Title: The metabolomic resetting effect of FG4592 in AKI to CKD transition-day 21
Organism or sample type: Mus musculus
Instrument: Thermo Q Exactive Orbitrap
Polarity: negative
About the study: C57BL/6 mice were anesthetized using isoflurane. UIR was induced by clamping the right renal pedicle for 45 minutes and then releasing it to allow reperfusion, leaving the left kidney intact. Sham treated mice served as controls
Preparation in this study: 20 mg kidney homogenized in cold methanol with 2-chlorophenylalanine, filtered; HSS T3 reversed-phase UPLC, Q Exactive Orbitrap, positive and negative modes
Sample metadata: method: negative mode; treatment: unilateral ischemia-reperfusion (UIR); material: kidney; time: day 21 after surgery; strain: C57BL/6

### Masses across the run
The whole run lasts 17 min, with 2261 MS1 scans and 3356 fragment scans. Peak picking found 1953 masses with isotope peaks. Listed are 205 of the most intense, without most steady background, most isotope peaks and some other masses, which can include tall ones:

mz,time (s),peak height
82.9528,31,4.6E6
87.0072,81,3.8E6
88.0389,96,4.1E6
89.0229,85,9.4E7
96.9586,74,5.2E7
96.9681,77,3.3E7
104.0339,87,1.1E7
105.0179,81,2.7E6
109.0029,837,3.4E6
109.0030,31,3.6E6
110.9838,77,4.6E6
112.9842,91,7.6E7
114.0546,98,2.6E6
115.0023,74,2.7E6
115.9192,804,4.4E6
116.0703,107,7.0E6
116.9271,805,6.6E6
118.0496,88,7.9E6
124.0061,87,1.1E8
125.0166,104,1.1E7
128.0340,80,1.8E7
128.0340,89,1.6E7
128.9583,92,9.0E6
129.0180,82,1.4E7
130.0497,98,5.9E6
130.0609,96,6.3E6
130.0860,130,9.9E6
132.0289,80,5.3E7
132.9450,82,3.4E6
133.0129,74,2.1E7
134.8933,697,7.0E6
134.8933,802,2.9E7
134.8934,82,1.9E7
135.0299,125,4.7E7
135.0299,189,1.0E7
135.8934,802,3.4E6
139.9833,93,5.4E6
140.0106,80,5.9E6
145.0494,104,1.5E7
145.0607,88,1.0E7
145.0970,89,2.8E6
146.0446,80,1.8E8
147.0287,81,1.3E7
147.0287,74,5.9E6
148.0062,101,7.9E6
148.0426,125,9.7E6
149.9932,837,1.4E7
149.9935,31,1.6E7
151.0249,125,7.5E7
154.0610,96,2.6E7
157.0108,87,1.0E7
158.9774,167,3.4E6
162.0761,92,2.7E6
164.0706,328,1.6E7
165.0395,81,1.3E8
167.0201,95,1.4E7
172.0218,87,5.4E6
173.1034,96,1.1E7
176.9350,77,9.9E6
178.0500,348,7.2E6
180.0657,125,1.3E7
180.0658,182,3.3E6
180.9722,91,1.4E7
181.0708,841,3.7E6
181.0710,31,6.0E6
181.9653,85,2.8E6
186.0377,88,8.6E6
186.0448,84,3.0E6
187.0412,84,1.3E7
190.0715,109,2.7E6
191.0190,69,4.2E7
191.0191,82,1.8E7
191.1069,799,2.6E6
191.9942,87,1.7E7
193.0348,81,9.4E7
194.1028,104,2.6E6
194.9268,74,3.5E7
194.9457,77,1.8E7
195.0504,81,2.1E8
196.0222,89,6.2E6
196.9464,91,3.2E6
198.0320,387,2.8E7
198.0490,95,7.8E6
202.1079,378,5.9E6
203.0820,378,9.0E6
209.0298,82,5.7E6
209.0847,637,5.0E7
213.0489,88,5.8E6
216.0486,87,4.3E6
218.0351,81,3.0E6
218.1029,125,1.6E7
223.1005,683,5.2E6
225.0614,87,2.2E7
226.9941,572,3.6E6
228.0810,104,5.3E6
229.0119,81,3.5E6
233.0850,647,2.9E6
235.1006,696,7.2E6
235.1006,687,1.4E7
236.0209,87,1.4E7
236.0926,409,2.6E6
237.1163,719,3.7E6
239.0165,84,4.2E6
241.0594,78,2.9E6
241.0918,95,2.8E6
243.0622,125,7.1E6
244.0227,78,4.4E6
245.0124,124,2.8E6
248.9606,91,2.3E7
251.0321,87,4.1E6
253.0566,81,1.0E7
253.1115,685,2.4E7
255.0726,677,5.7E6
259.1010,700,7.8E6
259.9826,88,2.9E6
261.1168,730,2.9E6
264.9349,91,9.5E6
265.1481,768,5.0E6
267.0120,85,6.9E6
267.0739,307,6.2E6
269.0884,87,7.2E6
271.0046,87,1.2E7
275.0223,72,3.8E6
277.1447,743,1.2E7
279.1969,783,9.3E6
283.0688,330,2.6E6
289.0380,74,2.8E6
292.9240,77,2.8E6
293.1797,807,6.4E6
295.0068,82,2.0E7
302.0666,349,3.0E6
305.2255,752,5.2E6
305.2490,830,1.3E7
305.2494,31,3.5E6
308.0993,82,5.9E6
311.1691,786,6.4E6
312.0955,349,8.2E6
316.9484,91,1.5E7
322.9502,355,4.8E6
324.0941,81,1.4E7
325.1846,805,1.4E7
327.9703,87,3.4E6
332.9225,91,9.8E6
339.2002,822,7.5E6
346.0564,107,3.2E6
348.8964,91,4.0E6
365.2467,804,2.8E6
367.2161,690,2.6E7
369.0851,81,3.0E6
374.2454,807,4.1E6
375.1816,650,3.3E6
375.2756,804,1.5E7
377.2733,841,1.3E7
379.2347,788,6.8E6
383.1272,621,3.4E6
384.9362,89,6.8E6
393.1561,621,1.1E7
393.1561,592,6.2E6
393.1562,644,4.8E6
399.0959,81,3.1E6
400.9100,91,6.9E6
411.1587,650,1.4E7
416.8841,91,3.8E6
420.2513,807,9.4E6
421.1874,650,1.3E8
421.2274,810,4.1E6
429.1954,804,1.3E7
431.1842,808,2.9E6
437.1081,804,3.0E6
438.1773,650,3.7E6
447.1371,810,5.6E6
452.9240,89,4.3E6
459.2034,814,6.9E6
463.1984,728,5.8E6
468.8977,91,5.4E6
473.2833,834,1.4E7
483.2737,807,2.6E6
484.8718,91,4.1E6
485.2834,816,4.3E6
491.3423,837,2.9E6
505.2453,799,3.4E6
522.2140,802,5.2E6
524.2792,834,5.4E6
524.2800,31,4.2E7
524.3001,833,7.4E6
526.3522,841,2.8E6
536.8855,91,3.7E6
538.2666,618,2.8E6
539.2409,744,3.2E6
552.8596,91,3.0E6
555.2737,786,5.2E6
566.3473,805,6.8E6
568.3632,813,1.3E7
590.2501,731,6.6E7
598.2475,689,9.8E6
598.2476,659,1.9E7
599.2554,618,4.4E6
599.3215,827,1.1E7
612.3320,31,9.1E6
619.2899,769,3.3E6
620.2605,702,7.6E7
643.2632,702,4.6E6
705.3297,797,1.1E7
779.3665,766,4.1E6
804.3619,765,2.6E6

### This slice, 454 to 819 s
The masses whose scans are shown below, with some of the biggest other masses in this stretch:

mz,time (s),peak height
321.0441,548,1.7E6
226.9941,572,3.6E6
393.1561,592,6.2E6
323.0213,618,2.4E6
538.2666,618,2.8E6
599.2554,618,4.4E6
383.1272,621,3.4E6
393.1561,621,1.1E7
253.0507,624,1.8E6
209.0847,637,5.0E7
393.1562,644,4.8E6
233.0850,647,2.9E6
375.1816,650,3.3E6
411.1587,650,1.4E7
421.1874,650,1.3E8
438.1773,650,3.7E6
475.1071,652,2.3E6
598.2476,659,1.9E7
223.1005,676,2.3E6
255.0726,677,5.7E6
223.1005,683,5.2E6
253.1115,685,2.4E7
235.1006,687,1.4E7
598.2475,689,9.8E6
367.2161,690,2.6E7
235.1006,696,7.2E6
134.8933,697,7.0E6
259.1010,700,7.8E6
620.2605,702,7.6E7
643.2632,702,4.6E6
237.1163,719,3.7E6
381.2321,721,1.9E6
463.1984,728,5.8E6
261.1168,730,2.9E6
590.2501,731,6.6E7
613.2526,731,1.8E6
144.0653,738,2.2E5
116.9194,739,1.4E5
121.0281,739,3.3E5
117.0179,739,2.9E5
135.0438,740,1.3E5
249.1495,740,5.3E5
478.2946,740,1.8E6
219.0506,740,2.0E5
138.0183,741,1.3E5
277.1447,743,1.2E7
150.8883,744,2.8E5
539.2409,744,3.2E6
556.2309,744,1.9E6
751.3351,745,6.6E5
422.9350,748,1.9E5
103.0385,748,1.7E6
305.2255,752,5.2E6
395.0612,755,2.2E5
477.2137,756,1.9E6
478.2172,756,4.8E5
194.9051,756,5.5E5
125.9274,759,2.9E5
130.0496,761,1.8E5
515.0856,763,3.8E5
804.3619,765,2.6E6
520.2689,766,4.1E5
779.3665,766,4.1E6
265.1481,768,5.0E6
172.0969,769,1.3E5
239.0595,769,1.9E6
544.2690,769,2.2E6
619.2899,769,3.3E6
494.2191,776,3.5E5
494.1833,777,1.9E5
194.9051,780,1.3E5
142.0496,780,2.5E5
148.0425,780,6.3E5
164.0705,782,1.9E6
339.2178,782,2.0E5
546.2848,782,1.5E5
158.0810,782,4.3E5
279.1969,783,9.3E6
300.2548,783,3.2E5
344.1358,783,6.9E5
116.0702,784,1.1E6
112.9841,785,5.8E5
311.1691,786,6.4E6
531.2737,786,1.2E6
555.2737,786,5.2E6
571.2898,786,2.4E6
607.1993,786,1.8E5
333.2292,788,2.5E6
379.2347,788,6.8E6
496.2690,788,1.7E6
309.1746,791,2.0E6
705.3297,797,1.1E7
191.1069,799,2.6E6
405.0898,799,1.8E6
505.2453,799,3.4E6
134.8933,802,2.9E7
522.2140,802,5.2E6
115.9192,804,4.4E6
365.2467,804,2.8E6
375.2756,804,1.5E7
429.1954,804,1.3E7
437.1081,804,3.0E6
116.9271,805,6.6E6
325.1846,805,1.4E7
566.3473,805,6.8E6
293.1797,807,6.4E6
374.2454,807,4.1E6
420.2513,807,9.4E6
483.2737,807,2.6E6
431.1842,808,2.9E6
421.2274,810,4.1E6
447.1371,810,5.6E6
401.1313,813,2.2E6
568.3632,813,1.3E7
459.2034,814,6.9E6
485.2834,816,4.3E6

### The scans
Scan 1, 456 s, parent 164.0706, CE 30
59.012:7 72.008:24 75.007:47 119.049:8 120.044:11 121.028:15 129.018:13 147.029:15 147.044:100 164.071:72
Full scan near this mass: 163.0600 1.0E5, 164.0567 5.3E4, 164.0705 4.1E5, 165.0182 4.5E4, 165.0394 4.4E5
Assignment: Tentatively Phenylalanine, NC(Cc1ccccc1)C(=O)O (C9H11NO2, [M-H]-). Confidence 0.53. Likely class: Carboxylic acids and derivatives.
Fragment ions:
59.012: C2H3O2- (C7H7N lost)
72.008: C2H2NO2- (C7H8 lost)
119.049: C8H7O- (CH3NO lost)
120.044: C7H6NO- (C2H4O lost)
121.028: C7H5O2- (C2H5N lost)
147.044: C9H7O2- (NH3 lost)
164.071: C9H10NO2- (precursor)
Structure candidates for C9H11NO2 [M-H]-, most likely first:
Phenylalanine, NC(Cc1ccccc1)C(=O)O (53%)
none of these (47%)

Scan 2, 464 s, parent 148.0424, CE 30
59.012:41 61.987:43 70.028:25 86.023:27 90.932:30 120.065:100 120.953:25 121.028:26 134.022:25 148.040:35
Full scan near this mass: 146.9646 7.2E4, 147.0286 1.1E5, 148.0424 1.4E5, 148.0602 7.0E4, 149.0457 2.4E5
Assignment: By mass alone: 86.023 C3H4NO2-, 70.028 C3H4NO-, 59.012 C2H3O2-.

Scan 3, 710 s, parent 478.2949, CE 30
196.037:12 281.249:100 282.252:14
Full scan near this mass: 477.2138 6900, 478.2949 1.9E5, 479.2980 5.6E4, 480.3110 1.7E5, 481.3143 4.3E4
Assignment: Tentatively the lipid LPE 18:1 (C23H46NO7P, [M-H]-). Confidence 0.56.
Fragment ions:
281.249: C18H33O2- (C5H12NO5P lost)

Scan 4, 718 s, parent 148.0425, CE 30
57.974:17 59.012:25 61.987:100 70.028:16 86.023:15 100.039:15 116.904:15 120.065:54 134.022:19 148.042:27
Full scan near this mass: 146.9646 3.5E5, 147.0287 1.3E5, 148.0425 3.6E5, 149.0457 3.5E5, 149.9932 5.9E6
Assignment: Neutral losses: CH4S to 100.039. By mass alone: 86.023 C3H4NO2-, 70.028 C3H4NO-, 59.012 C2H3O2-.

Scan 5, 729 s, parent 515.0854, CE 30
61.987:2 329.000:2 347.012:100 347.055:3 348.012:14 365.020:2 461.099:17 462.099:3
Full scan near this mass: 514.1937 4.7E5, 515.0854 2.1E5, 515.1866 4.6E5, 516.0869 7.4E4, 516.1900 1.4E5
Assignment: Candidate ion formulas, none certain: C21H24ClN2O9S- 0.12. The spectrum may be mixed.

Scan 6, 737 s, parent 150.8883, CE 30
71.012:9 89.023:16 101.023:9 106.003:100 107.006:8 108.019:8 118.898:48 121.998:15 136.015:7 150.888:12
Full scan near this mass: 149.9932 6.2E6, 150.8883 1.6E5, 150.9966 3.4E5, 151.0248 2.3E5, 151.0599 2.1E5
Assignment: Unassigned. The spectrum may be mixed.

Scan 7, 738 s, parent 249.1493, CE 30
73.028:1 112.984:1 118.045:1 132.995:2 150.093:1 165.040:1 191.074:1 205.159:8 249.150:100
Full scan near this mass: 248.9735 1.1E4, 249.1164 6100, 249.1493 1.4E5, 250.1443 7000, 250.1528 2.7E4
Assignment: C15H21O3-; most likely C15H22O3 as [M-H]-. No structure assigned. A better scan would help confirm this. Confidence 0.93.
Fragment ions:
73.028: C3H5O2- (C12H16O lost)
205.159: C14H21O- (CO2 lost)
249.150: C15H21O3- (precursor)

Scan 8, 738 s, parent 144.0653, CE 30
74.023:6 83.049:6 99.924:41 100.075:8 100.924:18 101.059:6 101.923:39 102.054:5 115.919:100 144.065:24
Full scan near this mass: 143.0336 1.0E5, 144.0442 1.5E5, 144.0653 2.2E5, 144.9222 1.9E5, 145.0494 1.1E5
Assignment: C6H10NO3-; most likely C6H11NO3 as [M-H]-. No structure assigned. Much of the strong signal is not assigned to this ion. The spectrum may be mixed.

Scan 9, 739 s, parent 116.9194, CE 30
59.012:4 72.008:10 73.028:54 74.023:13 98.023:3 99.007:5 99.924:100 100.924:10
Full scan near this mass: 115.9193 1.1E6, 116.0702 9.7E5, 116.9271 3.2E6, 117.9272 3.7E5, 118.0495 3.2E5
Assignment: No confident match or formula. The spectrum may be mixed.

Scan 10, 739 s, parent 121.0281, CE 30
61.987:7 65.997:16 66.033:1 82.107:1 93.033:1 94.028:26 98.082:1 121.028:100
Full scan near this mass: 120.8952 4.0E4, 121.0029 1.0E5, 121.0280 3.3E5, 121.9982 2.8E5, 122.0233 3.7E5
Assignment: Tentative composition C7H5O2-.

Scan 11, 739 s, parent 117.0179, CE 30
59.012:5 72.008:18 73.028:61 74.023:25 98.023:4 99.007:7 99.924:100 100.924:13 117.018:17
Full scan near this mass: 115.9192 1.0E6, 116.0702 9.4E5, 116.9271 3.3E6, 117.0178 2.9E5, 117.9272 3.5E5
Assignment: Tentatively Succinic acid, O=C(O)CCC(=O)O (C4H6O4, [M-H]-). The spectrum may be mixed.

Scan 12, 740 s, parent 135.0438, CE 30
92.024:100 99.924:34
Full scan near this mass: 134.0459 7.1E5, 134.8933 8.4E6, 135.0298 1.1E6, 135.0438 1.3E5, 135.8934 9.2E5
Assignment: C8H7O2-; most likely C8H8O2 as [M-H]-. No structure assigned. The spectrum may be mixed.

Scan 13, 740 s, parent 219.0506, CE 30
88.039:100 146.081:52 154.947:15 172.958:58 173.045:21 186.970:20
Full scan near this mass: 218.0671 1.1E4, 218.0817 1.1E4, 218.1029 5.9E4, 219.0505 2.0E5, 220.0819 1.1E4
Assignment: Neutral losses: CH2O2 to 173.045. By mass alone: 88.039 C3H6NO2-.

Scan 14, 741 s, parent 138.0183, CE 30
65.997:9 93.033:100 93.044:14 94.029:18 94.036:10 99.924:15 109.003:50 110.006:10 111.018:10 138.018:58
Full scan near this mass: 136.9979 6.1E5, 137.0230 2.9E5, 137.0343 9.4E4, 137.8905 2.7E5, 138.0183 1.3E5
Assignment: C6H4NO3-; most likely C6H5NO3 as [M-H]-. No structure assigned. The spectrum may be mixed.

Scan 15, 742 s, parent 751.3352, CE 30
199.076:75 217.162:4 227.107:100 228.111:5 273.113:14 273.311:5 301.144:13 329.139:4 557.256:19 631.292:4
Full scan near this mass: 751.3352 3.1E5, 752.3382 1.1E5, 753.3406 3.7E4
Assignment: Candidate ion formulas, none certain: C34H55O18- 0.63; C41H51O13- 0.10; C35H59O13S2- 0.10. Under C34H55O18-: assigned product ions: 631.292 C30H47O14-, 557.256 C27H41O12-, 227.107 C15H15O2-, 199.076 C13H11O2-.

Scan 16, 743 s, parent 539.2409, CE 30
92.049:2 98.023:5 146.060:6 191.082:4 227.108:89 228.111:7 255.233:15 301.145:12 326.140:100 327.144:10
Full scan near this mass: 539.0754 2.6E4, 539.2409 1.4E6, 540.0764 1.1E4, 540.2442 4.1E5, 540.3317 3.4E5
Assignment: Candidate ion formulas, none certain: C22H39N2O13- 0.20.

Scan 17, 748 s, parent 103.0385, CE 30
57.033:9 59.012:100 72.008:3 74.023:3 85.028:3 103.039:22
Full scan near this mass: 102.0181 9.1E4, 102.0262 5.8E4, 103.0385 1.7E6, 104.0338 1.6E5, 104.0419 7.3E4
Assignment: Ion formula C4H7O3-; adduct and structure open. A better scan would help confirm this. Confidence 0.96.
Fragment ions:
57.033: C3H5O- (CH2O2 lost)
59.012: C2H3O2- (C2H4O lost)
103.039: C4H7O3- (precursor)

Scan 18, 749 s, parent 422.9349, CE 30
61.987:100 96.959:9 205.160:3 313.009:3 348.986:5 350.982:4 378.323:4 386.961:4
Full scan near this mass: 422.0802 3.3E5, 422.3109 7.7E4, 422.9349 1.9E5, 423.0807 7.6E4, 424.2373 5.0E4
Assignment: Reads as inorganic or metal-containing ion. Confidence 0.80. The spectrum may be mixed.

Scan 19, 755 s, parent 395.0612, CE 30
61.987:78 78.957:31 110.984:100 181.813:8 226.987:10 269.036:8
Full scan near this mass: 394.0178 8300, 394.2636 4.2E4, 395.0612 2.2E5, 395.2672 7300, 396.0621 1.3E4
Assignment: Reads as inorganic or metal-containing ion. Confidence 0.80.

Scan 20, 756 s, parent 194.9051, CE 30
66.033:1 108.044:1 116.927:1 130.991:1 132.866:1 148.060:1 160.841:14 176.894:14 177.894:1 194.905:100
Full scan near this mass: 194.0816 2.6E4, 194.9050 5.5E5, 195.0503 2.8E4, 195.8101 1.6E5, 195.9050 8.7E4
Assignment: Reads as inorganic or metal-containing ion. Confidence 0.80.

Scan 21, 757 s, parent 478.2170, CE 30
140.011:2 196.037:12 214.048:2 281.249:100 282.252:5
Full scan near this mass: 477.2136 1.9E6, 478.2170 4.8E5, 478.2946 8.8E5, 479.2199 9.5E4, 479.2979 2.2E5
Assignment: Candidate ion formulas, none certain: C21H37NO9P- 0.50. Top candidate: [M-H]- of C21H38NO9P. The spectrum may be mixed.

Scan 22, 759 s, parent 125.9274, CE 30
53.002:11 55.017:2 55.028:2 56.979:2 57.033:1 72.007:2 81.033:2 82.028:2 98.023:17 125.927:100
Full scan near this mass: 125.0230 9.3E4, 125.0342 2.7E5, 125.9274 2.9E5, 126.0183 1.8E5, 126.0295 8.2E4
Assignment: Not annotated. The spectrum may be mixed.

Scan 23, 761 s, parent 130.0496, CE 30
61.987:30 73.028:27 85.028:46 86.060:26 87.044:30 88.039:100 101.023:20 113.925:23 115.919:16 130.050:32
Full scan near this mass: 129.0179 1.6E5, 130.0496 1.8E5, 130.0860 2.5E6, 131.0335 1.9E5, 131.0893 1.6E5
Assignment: Tentative composition C5H8NO3-. A better scan would help confirm this. Confidence 0.88. The spectrum may be mixed.
Fragment ions:
73.028: C3H5O2- (C2H3NO lost)
85.028: C4H5O2- (CH3NO lost)
86.060: C4H8NO- (CO2 lost)
87.044: C4H7O2- (HNCO lost)
88.039: C3H6NO2- (C2H2O lost)
101.023: C4H5O3- (CH3N lost)
130.050: C5H8NO3- (precursor)

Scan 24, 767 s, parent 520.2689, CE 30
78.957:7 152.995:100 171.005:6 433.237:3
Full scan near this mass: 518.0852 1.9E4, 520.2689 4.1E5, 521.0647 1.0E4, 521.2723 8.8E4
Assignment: Tentatively the lipid LPS 18:2 (C24H44NO9P, [M-H]-). Confidence 0.52.
Fragment ions:
78.957: O3P-
152.995: C3H6O5P-

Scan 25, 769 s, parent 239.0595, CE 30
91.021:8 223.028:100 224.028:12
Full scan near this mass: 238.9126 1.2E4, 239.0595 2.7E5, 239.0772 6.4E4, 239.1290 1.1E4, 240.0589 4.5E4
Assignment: Candidate ion formulas, none certain: C9H11N4O2S- 0.75. Top candidate: [M-H]- of C9H12N4O2S. Under C9H11N4O2S-: fragment formulas: 223.028 C8H7N4O2S-, 91.021 C3H7OS-.

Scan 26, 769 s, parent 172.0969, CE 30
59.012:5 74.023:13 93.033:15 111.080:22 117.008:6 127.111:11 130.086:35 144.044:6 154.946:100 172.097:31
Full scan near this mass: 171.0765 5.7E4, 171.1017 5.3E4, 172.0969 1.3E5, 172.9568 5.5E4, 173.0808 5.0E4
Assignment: C8H14NO3-; most likely C8H15NO3 as [M-H]-. No structure assigned.

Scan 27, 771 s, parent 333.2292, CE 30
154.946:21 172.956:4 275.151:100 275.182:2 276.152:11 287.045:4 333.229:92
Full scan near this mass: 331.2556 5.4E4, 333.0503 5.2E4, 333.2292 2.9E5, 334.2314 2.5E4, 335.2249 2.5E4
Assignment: Candidate ion formulas, none certain: C18H29N4O2- 0.12.

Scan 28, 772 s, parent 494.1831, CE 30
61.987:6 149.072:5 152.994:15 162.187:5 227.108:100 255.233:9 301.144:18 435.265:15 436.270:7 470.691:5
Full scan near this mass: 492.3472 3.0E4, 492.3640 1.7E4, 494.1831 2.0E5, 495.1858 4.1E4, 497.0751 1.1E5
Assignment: Candidate ion formulas, none certain: C20H33NO11P- 0.16.

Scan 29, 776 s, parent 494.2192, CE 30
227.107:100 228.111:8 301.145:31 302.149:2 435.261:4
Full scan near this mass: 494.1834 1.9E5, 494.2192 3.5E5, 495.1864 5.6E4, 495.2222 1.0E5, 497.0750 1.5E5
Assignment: Candidate ion formulas, none certain: C28H32NO7- 0.23; C21H36NO12- 0.17.

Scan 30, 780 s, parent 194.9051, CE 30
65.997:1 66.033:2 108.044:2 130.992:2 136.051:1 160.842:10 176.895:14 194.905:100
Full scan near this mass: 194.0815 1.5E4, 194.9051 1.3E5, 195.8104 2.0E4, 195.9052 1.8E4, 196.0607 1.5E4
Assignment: Reads as inorganic or metal-containing ion. Confidence 0.80.

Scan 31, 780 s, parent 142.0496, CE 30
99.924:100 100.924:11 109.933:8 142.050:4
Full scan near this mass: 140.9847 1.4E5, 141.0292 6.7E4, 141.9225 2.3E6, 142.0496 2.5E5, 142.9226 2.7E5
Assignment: Reads as inorganic or metal-containing ion. Confidence 0.80. The spectrum may be mixed.

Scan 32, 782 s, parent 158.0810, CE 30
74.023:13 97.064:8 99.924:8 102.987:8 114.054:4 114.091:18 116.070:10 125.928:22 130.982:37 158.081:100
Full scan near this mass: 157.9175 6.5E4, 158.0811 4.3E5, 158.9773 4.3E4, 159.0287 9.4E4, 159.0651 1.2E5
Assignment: Tentative composition C7H12NO3-.

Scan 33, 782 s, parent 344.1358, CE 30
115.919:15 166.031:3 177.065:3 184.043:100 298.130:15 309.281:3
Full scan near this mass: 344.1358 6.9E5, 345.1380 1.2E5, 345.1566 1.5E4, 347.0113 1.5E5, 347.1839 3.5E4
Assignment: Neutral losses: CH2O2 to 298.130. Candidate ion formulas, none certain: C12H26NO8S- 0.25; C15H22NO8- 0.20.

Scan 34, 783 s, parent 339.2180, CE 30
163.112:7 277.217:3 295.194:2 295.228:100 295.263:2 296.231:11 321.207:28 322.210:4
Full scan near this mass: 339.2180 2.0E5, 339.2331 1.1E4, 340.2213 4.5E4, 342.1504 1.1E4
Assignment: Tentative composition C19H31O5-. Confidence 0.68.
Fragment ions:
163.112: C11H15O- (C8H16O4 lost)
295.228: C18H31O3- (CO2 lost)
321.207: C19H29O4- (H2O lost)

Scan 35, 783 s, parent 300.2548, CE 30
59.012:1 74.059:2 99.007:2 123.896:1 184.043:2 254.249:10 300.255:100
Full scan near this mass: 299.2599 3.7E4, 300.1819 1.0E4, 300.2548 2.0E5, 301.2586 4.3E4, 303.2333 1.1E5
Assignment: Neutral losses: CH2O2 to 254.249. Candidate ion formulas, none certain: C17H34NO3- 0.85. Under C17H34NO3-: fragments: 254.249 C16H32NO-, 99.007 C4H3O3-, 74.059 C3H8NO-, 59.012 C2H3O2-.

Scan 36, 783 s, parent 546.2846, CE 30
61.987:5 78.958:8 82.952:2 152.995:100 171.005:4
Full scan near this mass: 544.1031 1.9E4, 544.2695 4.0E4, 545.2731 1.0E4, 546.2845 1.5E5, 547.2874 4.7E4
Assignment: Tentatively the lipid LPS 20:3 (C26H46NO9P, [M-H]-). A better scan would help confirm this. Confidence 0.77.
Fragment ions:
78.958: O3P-
152.995: C3H6O5P-

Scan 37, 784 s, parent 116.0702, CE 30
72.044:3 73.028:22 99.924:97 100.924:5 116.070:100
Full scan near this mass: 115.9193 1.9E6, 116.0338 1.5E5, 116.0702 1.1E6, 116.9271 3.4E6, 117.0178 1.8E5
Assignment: Ion formula C5H10NO2-; adduct and structure open. The spectrum may be mixed.

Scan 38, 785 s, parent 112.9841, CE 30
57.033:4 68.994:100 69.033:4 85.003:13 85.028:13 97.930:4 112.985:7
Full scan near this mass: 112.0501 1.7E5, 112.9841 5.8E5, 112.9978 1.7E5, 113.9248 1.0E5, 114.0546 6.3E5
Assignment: [M-H]- of C2HF3O2, probably Trifluoroacetic acid, O=C(O)C(F)(F)F. Confidence 0.77. Likely class: Carboxylic acids and derivatives. A better scan would help confirm this.
Fragment ions:
68.994: CF3- (CO2 lost)
112.985: C2F3O2- (precursor)
Structure candidates for C2HF3O2 [M-H]-, most likely first:
Trifluoroacetic acid, O=C(O)C(F)(F)F (77%)
none of these (23%)

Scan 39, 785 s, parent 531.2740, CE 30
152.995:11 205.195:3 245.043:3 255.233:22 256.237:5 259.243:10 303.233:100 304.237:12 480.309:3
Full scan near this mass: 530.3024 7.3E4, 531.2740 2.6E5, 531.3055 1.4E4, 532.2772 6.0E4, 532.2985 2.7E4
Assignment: Tentatively the lipid LPG 20:4 (C26H45O9P, [M-H]-). Confidence 0.54.
Fragment ions:
152.995: C3H6O5P-
255.233: C16H31O2-
259.243: C19H31-
303.233: C20H31O2-

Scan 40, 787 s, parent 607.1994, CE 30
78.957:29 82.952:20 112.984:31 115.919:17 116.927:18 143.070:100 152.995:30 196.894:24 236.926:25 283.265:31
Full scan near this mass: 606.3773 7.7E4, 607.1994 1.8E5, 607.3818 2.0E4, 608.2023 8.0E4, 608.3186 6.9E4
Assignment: Tentative composition C29H35O14-. Much of the strong signal is not assigned to this ion.

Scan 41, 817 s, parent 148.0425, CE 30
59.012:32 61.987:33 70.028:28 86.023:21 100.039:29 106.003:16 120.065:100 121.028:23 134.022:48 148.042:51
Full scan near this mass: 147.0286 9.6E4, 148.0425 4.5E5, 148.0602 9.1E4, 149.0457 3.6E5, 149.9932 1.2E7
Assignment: Neutral losses: CH4S to 100.039. By mass alone: 86.023 C3H4NO2-, 70.028 C3H4NO-, 59.012 C2H3O2-.

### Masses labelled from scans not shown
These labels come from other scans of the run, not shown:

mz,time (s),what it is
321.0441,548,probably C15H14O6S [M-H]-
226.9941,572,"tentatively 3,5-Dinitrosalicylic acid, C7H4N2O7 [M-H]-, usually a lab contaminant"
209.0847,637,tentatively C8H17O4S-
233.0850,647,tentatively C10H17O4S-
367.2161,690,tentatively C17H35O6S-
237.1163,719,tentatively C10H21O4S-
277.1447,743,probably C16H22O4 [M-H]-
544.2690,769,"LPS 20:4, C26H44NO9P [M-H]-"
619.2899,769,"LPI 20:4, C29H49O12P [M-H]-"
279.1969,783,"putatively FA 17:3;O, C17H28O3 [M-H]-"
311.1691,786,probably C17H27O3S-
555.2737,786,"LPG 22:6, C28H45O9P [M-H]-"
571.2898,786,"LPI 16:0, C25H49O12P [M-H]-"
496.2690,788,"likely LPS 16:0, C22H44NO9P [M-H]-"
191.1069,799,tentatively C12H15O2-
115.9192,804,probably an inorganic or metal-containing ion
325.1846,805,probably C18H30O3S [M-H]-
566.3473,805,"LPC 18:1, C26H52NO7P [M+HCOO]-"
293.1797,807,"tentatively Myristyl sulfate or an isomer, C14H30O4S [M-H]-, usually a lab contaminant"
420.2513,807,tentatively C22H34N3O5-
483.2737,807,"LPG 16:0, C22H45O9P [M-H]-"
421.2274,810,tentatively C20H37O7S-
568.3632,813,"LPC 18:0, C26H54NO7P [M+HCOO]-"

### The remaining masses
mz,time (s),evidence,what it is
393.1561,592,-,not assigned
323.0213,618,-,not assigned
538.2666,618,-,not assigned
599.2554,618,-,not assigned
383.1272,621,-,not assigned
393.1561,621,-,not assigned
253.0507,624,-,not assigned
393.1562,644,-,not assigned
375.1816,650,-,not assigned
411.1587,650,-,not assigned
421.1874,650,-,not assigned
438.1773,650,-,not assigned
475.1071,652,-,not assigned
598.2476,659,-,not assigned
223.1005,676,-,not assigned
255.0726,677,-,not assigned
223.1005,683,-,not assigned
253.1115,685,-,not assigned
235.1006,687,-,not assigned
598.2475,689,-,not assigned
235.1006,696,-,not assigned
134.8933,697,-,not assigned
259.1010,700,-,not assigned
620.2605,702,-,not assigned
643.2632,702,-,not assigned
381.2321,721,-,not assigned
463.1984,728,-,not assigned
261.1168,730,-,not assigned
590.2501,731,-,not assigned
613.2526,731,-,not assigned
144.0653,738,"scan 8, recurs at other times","probably C6H11NO3 [M-H]- (the spectrum may be mixed) (perhaps background, or a peak's tail)"
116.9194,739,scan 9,not assigned
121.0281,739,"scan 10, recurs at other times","tentatively C7H5O2- (perhaps background, or a peak's tail)"
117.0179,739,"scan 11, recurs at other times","tentatively Succinic acid, C4H6O4 [M-H]- (the spectrum may be mixed) (perhaps background, or a peak's tail)"
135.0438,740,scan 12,probably C8H8O2 [M-H]- (the spectrum may be mixed)
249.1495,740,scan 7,probably C15H22O3 [M-H]-
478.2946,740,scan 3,"tentatively LPE 18:1, C23H46NO7P [M-H]-"
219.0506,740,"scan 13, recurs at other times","not assigned (perhaps background, or a peak's tail)"
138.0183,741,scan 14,probably C6H5NO3 [M-H]- (the spectrum may be mixed)
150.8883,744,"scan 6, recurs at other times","not assigned (perhaps background, or a peak's tail)"
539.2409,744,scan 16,not assigned
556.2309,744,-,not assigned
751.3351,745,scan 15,not assigned
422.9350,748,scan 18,probably an inorganic or metal-containing ion
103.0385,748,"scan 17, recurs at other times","probably C4H7O3- (perhaps background, or a peak's tail)"
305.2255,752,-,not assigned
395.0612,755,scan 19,probably an inorganic or metal-containing ion
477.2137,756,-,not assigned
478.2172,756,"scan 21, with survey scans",probably an isotope peak of 477.2137
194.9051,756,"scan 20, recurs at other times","probably an inorganic or metal-containing ion (perhaps background, or a peak's tail)"
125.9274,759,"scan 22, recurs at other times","not assigned (perhaps background, or a peak's tail)"
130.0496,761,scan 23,tentatively C5H8NO3- (the spectrum may be mixed)
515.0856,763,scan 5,not assigned
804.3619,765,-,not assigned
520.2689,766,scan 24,"tentatively LPS 18:2, C24H44NO9P [M-H]-"
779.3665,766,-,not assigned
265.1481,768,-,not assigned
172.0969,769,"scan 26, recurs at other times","probably C8H15NO3 [M-H]- (perhaps background, or a peak's tail)"
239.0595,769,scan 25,not assigned
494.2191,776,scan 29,not assigned
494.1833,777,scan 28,not assigned
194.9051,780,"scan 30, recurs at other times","probably an inorganic or metal-containing ion (perhaps background, or a peak's tail)"
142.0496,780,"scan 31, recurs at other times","probably an inorganic or metal-containing ion (perhaps background, or a peak's tail)"
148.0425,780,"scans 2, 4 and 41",not assigned
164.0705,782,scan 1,"tentatively Phenylalanine, C9H11NO2 [M-H]-"
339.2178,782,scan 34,tentatively C19H31O5-
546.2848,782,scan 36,"tentatively LPS 20:3, C26H46NO9P [M-H]-"
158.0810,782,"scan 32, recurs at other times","tentatively C7H12NO3- (perhaps background, or a peak's tail)"
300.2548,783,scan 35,not assigned
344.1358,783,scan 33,not assigned
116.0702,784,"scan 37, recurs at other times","probably C5H10NO2- (the spectrum may be mixed) (perhaps background, or a peak's tail)"
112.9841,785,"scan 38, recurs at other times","likely Trifluoroacetic acid, C2HF3O2 [M-H]-, usually a lab contaminant (perhaps background, or a peak's tail)"
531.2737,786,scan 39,"tentatively LPG 20:4, C26H45O9P [M-H]-"
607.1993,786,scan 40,tentatively C29H35O14- (the spectrum may be mixed)
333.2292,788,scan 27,not assigned
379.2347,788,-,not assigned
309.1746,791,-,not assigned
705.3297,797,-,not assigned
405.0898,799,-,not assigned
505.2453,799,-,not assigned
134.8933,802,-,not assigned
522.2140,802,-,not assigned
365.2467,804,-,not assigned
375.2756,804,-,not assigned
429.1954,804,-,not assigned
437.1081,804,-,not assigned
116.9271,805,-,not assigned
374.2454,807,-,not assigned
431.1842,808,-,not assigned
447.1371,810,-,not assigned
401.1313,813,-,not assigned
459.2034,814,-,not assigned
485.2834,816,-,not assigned